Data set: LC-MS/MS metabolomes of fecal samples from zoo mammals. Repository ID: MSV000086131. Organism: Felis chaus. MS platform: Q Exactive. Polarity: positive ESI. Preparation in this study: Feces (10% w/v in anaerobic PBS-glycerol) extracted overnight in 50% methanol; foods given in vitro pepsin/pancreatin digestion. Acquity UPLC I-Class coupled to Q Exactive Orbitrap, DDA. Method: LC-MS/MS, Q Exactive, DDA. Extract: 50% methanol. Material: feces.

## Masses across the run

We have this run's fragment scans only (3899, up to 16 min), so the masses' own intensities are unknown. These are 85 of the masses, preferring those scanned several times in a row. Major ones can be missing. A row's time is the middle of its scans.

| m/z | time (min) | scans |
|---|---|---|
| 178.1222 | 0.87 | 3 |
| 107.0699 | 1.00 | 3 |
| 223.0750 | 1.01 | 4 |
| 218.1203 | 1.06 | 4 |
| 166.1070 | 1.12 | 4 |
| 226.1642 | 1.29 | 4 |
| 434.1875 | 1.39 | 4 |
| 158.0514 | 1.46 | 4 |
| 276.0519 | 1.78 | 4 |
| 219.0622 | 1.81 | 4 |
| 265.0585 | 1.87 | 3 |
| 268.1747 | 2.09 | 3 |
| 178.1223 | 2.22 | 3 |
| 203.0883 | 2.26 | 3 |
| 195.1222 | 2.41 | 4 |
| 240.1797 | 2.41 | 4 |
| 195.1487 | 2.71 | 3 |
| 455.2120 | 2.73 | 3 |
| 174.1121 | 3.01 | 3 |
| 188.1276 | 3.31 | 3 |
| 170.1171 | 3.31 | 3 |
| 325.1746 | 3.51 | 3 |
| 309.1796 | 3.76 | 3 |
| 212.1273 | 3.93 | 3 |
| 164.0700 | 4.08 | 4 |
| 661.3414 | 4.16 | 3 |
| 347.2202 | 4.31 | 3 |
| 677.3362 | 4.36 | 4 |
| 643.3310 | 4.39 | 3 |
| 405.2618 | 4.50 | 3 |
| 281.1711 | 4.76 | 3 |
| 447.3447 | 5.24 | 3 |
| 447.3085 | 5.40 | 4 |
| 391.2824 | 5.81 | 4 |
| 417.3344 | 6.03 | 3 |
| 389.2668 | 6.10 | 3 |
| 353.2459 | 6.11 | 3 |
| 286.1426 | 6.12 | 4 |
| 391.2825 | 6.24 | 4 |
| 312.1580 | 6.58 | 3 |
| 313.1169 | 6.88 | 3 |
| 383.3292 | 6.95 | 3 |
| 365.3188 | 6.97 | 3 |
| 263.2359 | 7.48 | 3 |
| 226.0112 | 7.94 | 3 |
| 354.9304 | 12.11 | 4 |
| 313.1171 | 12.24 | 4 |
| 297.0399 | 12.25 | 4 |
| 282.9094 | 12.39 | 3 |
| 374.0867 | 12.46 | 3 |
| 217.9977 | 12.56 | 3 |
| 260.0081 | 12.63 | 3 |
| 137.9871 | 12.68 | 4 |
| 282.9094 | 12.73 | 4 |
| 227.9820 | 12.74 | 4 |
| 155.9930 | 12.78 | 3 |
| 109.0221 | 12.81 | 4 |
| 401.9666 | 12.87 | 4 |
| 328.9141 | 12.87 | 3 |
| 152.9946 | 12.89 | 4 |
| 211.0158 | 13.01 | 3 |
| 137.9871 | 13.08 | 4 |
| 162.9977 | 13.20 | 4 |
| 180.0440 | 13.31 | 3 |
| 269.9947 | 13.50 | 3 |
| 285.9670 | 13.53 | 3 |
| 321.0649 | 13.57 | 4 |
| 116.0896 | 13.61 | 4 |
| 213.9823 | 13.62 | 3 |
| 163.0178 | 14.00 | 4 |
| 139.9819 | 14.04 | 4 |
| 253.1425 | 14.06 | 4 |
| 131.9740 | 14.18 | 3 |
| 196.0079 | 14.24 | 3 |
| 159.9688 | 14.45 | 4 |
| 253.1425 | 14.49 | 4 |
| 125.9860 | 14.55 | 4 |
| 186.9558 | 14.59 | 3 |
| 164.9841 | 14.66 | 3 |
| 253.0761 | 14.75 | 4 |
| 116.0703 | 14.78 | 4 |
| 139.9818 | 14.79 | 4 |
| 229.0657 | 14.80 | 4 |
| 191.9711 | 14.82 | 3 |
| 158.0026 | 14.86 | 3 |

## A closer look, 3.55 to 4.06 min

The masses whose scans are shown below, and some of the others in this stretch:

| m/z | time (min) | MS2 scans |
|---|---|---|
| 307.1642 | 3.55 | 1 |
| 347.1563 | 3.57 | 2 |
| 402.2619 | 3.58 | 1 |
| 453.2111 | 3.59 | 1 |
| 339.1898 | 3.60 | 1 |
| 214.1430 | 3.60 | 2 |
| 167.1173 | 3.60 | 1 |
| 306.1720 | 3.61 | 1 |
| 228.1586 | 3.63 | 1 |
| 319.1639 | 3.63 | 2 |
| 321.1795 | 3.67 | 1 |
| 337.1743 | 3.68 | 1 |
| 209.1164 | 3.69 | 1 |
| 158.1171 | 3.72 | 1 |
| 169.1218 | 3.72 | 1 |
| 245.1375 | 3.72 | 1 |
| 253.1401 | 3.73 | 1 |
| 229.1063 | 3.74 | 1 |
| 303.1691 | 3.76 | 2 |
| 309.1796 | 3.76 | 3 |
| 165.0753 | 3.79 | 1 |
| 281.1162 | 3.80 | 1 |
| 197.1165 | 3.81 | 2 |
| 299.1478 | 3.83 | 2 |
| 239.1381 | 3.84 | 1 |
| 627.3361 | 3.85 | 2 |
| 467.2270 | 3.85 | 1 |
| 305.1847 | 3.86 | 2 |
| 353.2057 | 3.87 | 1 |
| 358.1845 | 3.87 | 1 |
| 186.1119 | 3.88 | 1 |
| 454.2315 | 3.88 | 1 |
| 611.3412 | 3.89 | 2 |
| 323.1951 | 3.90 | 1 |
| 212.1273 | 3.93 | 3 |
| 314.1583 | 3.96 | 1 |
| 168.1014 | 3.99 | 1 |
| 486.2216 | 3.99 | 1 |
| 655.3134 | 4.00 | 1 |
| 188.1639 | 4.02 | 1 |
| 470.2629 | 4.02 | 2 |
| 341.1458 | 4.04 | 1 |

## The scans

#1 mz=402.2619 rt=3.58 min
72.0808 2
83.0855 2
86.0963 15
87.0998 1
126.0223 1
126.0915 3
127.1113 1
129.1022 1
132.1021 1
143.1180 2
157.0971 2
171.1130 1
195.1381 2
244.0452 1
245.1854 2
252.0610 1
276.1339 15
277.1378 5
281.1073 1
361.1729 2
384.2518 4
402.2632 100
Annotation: Tentative composition C24H36NO4+. (p = 0.75).
Annotated peaks:
  72.0808 = C4H10N+
  83.0855 = C6H11+
  86.0963 = C5H12N+
  126.0915 = C7H12NO+
  132.1021 = C6H14NO2+
  195.1381 = C12H19O2+
  384.2518 = C24H34NO3+ loss of H2O
  402.2632 = C24H36NO4+ (precursor)

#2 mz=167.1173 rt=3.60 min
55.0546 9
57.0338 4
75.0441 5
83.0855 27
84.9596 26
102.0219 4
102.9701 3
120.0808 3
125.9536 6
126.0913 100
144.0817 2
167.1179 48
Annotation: Ion formula C9H15N2O+; adduct and structure open. (p = 1.00).
Annotated peaks:
  55.0546 = C4H7+
  57.0338 = C3H5O+
  83.0855 = C6H11+ loss of C3H4N2O
  126.0913 = C7H12NO+ loss of C2H3N
  167.1179 = C9H15N2O+ (precursor)

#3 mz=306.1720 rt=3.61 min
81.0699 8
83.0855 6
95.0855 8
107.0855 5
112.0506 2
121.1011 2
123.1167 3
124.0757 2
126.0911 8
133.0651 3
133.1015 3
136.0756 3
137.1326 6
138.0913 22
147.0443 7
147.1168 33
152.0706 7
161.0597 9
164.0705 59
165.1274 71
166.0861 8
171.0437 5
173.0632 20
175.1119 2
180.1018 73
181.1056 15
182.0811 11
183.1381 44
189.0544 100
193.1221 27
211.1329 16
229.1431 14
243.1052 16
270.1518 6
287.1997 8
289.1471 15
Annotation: Precursor loses NH3 to 289.1471. Small ions: 152.0706 C8H10NO2+, 147.1168 C11H15+, 137.1326 C10H17+, 126.0911 C7H12NO+, 107.0855 C8H11+, 95.0855 C7H11+, 83.0855 C6H11+, 81.0699 C6H9+.

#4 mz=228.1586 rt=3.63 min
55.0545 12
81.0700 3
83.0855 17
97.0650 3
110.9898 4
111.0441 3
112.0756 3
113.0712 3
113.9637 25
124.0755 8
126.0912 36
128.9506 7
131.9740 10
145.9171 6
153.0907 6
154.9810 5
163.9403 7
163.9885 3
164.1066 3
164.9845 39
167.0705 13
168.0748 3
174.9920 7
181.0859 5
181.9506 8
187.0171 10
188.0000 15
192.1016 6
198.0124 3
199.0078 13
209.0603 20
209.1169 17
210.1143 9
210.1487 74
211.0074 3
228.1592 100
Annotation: Likely formula C12H21NO3 ([M+H]+, ion C12H22NO3+).

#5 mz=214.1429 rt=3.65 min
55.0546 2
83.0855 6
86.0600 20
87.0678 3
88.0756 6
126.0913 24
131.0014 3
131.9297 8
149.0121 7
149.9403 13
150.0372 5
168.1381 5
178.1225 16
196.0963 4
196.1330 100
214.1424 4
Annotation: Ion formula C11H20NO3+; adduct and structure open. (p = 0.99).
Annotated peaks:
  83.0855 = C6H11+
  86.0600 = C4H8NO+
  88.0756 = C4H10NO+
  126.0913 = C7H12NO+ loss of C4H8O2
  168.1381 = C10H18NO+ loss of CH2O2
  178.1225 = C11H16NO+ loss of 2 H2O
  196.1330 = C11H18NO2+ loss of H2O
  214.1424 = C11H20NO3+ (precursor)

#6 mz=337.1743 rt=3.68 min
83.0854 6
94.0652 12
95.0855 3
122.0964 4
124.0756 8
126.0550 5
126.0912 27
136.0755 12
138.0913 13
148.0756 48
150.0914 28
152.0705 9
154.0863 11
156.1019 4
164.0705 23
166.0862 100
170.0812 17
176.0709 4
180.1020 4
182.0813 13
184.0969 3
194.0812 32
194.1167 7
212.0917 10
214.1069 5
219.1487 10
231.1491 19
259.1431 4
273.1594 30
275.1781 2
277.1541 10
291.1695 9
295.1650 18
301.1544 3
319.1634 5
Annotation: Likely formula C17H24N2O5 ([M+H]+, ion C17H25N2O5+). (p = 0.82).
Annotated peaks:
  83.0854 = C6H11+
  94.0652 = C6H8N+
  124.0756 = C7H10NO+
  126.0550 = C6H8NO2+
  126.0912 = C7H12NO+
  136.0755 = C8H10NO+
  138.0913 = C8H12NO+
  148.0756 = C9H10NO+
  150.0914 = C9H12NO+
  152.0705 = C8H10NO2+
  154.0863 = C8H12NO2+
  156.1019 = C8H14NO2+
  164.0705 = C9H10NO2+
  166.0862 = C9H12NO2+
  170.0812 = C8H12NO3+
  182.0813 = C9H12NO3+
  194.0812 = C10H12NO3+
  194.1167 = C11H16NO2+
  212.0917 = C10H14NO4+
  214.1069 = C10H16NO4+
  219.1487 = C13H19N2O+
  231.1491 = C14H19N2O+
  273.1594 = C16H21N2O2+ loss of CH2O2 + H2O
  277.1541 = C15H21N2O3+ loss of C2H4O2
  291.1695 = C16H23N2O3+ loss of CH2O2
  295.1650 = C15H23N2O4+ loss of C2H2O

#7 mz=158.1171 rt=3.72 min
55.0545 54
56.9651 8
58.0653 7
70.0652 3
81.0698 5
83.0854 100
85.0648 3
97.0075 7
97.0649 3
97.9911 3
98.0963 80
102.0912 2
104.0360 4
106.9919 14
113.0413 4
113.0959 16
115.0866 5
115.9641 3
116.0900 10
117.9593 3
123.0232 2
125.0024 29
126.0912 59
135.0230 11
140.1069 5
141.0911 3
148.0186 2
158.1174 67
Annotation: Ion formula C8H16NO2+; adduct and structure open. (p = 1.00).
Annotated peaks:
  55.0545 = C4H7+
  58.0653 = C3H8N+
  81.0698 = C6H9+ loss of C2H7NO2
  83.0854 = C6H11+ loss of C2H5NO2
  98.0963 = C6H12N+ loss of C2H4O2
  113.0959 = C7H13O+ loss of CH3NO
  126.0912 = C7H12NO+ loss of CH4O
  140.1069 = C8H14NO+ loss of H2O
  158.1174 = C8H16NO2+ (precursor)

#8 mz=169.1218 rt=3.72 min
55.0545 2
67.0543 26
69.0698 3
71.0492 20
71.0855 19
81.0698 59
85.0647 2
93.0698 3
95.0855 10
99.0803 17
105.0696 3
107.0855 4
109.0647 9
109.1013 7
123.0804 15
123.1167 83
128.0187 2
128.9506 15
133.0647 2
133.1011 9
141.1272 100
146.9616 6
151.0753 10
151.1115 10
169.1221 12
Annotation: Ion formula C10H17O2+; adduct and structure open. (p = 1.00).
Annotated peaks:
  67.0543 = C5H7+
  71.0492 = C4H7O+ loss of C6H10O
  71.0855 = C5H11+ loss of C5H6O2
  81.0698 = C6H9+ loss of C4H8O2
  95.0855 = C7H11+ loss of C3H6O2
  99.0803 = C6H11O+ loss of C4H6O
  109.0647 = C7H9O+ loss of C3H8O
  109.1013 = C8H13+ loss of C2H4O2
  123.0804 = C8H11O+ loss of C2H6O
  123.1167 = C9H15+ loss of CH2O2
  133.1011 = C10H13+ loss of 2 H2O
  141.1272 = C9H17O+ loss of CO
  151.1115 = C10H15O+ loss of H2O
  169.1221 = C10H17O2+ (precursor)

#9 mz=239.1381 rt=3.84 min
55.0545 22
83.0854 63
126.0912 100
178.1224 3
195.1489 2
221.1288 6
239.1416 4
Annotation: Ion formula C12H19N2O3+; adduct and structure open. (p = 0.99).
Annotated peaks:
  55.0545 = C4H7+
  83.0854 = C6H11+
  126.0912 = C7H12NO+
  221.1288 = C12H17N2O2+ loss of H2O
  239.1416 = C12H19N2O3+ (precursor)

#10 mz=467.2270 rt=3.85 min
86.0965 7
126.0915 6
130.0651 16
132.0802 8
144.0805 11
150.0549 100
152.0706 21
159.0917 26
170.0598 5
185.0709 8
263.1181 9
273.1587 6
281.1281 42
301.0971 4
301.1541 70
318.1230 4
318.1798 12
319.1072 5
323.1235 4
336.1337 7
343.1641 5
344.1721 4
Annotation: Tentative composition C25H31N4O5+. (p = 0.62).
Annotated peaks:
  86.0965 = C5H12N+
  126.0915 = C7H12NO+
  130.0651 = C9H8N+
  132.0802 = C9H10N+
  144.0805 = C10H10N+
  150.0549 = C8H8NO2+
  152.0706 = C8H10NO2+
  159.0917 = C10H11N2+
  170.0598 = C11H8NO+
  185.0709 = C11H9N2O+
  263.1181 = C17H15N2O+
  273.1587 = C16H21N2O2+
  281.1281 = C17H17N2O2+
  301.1541 = C17H21N2O3+
  318.1230 = C19H16N3O2+
  319.1072 = C19H15N2O3+
  336.1337 = C19H18N3O3+
  343.1641 = C19H23N2O4+

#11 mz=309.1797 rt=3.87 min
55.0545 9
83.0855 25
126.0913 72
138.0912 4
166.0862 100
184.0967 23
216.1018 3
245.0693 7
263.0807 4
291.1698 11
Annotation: Level 4: C16H24N2O4 | [M+H]+.
Annotated peaks:
  55.0545 = C4H7+
  83.0855 = C6H11+
  126.0913 = C7H12NO+
  138.0912 = C8H12NO+
  166.0862 = C9H12NO2+
  184.0967 = C9H14NO3+
  291.1698 = C16H23N2O3+ loss of H2O

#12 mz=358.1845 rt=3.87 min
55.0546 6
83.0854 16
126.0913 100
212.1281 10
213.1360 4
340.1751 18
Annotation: Precursor ion composition C17H28NO7+; no structure assigned.
Annotated peaks:
  55.0546 = C4H7+
  83.0854 = C6H11+
  126.0913 = C7H12NO+
  212.1281 = C11H18NO3+
  340.1751 = C17H26NO6+ loss of H2O

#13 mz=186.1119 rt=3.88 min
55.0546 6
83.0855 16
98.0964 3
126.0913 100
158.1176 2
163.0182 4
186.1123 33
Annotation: Likely formula C9H15NO3 ([M+H]+, ion C9H16NO3+). (p = 0.94).
Annotated peaks:
  55.0546 = C4H7+
  83.0855 = C6H11+
  126.0913 = C7H12NO+ loss of C2H4O2
  186.1123 = C9H16NO3+ (precursor)

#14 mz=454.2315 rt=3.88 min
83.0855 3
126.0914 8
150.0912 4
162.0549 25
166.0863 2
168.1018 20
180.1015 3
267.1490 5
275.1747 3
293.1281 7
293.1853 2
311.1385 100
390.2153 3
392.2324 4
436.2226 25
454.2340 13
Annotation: Ion formula C25H32N3O5+; adduct and structure open. (p = 0.99).
Annotated peaks:
  126.0914 = C7H12NO+
  162.0549 = C9H8NO2+
  168.1018 = C9H14NO2+
  267.1490 = C17H19N2O+
  293.1281 = C18H17N2O2+
  311.1385 = C18H19N2O3+
  392.2324 = C24H30N3O2+ loss of CH2O3
  436.2226 = C25H30N3O4+ loss of H2O
  454.2340 = C25H32N3O5+ (precursor)

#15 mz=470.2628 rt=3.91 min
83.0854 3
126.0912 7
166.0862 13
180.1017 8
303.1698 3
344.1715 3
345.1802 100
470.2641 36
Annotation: Ion formula C26H36N3O5+; adduct and structure open. Possibly formed in the source. (p = 0.94).
Annotated peaks:
  126.0912 = C7H12NO+
  166.0862 = C9H12NO2+
  180.1017 = C10H14NO2+
  345.1802 = C19H25N2O4+
  470.2641 = C26H36N3O5+ (precursor)

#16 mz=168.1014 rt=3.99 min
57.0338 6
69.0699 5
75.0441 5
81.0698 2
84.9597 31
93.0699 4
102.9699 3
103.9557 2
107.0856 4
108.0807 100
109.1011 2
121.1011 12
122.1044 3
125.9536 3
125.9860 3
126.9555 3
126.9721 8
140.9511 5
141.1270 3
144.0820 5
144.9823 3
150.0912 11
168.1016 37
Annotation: Ion formula C9H14NO2+; adduct and structure open. (p = 0.98).
Annotated peaks:
  57.0338 = C3H5O+
  69.0699 = C5H9+ loss of C4H5NO2
  75.0441 = C3H7O2+ loss of C6H7N
  93.0699 = C7H9+ loss of C2H5NO2
  108.0807 = C7H10N+ loss of C2H4O2
  150.0912 = C9H12NO+ loss of H2O
  168.1016 = C9H14NO2+ (precursor)

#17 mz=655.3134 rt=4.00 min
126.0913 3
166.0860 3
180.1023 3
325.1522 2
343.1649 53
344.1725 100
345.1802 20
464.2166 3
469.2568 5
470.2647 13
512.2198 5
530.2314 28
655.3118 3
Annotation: Candidate ion formulas, none certain: C34H47N4O7S+ 0.18.

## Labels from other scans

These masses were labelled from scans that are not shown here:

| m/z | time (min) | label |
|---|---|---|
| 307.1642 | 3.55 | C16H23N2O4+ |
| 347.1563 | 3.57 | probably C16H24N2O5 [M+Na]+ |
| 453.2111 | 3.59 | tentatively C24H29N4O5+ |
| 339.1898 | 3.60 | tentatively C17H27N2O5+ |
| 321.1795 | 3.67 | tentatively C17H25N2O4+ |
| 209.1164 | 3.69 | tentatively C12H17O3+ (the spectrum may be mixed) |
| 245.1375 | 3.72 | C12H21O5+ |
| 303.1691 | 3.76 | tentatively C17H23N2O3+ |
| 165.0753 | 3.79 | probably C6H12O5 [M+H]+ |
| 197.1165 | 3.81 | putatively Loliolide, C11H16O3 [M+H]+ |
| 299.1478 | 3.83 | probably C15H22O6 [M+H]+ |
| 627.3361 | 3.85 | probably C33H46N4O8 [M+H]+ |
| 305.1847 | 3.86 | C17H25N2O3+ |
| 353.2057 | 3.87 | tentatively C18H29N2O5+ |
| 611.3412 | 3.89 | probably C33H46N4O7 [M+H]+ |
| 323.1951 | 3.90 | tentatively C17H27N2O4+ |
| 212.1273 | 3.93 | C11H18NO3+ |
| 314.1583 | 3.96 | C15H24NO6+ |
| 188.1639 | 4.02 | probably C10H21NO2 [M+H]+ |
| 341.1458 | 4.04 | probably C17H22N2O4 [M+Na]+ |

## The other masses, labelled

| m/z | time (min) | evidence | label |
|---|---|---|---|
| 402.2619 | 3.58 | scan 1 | tentatively C24H36NO4+ |
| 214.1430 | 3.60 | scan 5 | C11H20NO3+ |
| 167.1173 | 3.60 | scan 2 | C9H15N2O+ |
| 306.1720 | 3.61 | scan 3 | unknown |
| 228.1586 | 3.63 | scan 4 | probably C12H21NO3 [M+H]+ |
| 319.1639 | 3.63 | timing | probably [M+H-H2O]+ of the molecule that gives 337.1743 (C17H24N2O5) |
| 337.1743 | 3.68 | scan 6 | probably C17H24N2O5 [M+H]+ |
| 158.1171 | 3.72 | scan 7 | C8H16NO2+ |
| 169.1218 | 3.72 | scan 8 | C10H17O2+ |
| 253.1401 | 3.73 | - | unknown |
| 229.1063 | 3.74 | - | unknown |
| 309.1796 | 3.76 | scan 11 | probably C16H24N2O4 [M+H]+ |
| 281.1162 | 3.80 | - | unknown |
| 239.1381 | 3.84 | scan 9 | C12H19N2O3+ |
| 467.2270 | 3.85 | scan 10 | tentatively C25H31N4O5+ |
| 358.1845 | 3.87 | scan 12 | C17H28NO7+ |
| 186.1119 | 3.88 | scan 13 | probably C9H15NO3 [M+H]+ |
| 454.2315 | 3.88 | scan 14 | C25H32N3O5+ |
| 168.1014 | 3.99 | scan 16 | C9H14NO2+ |
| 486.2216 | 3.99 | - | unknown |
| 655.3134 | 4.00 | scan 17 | unknown |
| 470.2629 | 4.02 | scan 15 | probably C26H36N3O5+ |

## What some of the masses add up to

- At 3.68 min, 2 masses probably come from one molecule, C17H24N2O5: 337.1743 [M+H]+ and 319.1639 [M+H-H2O]+.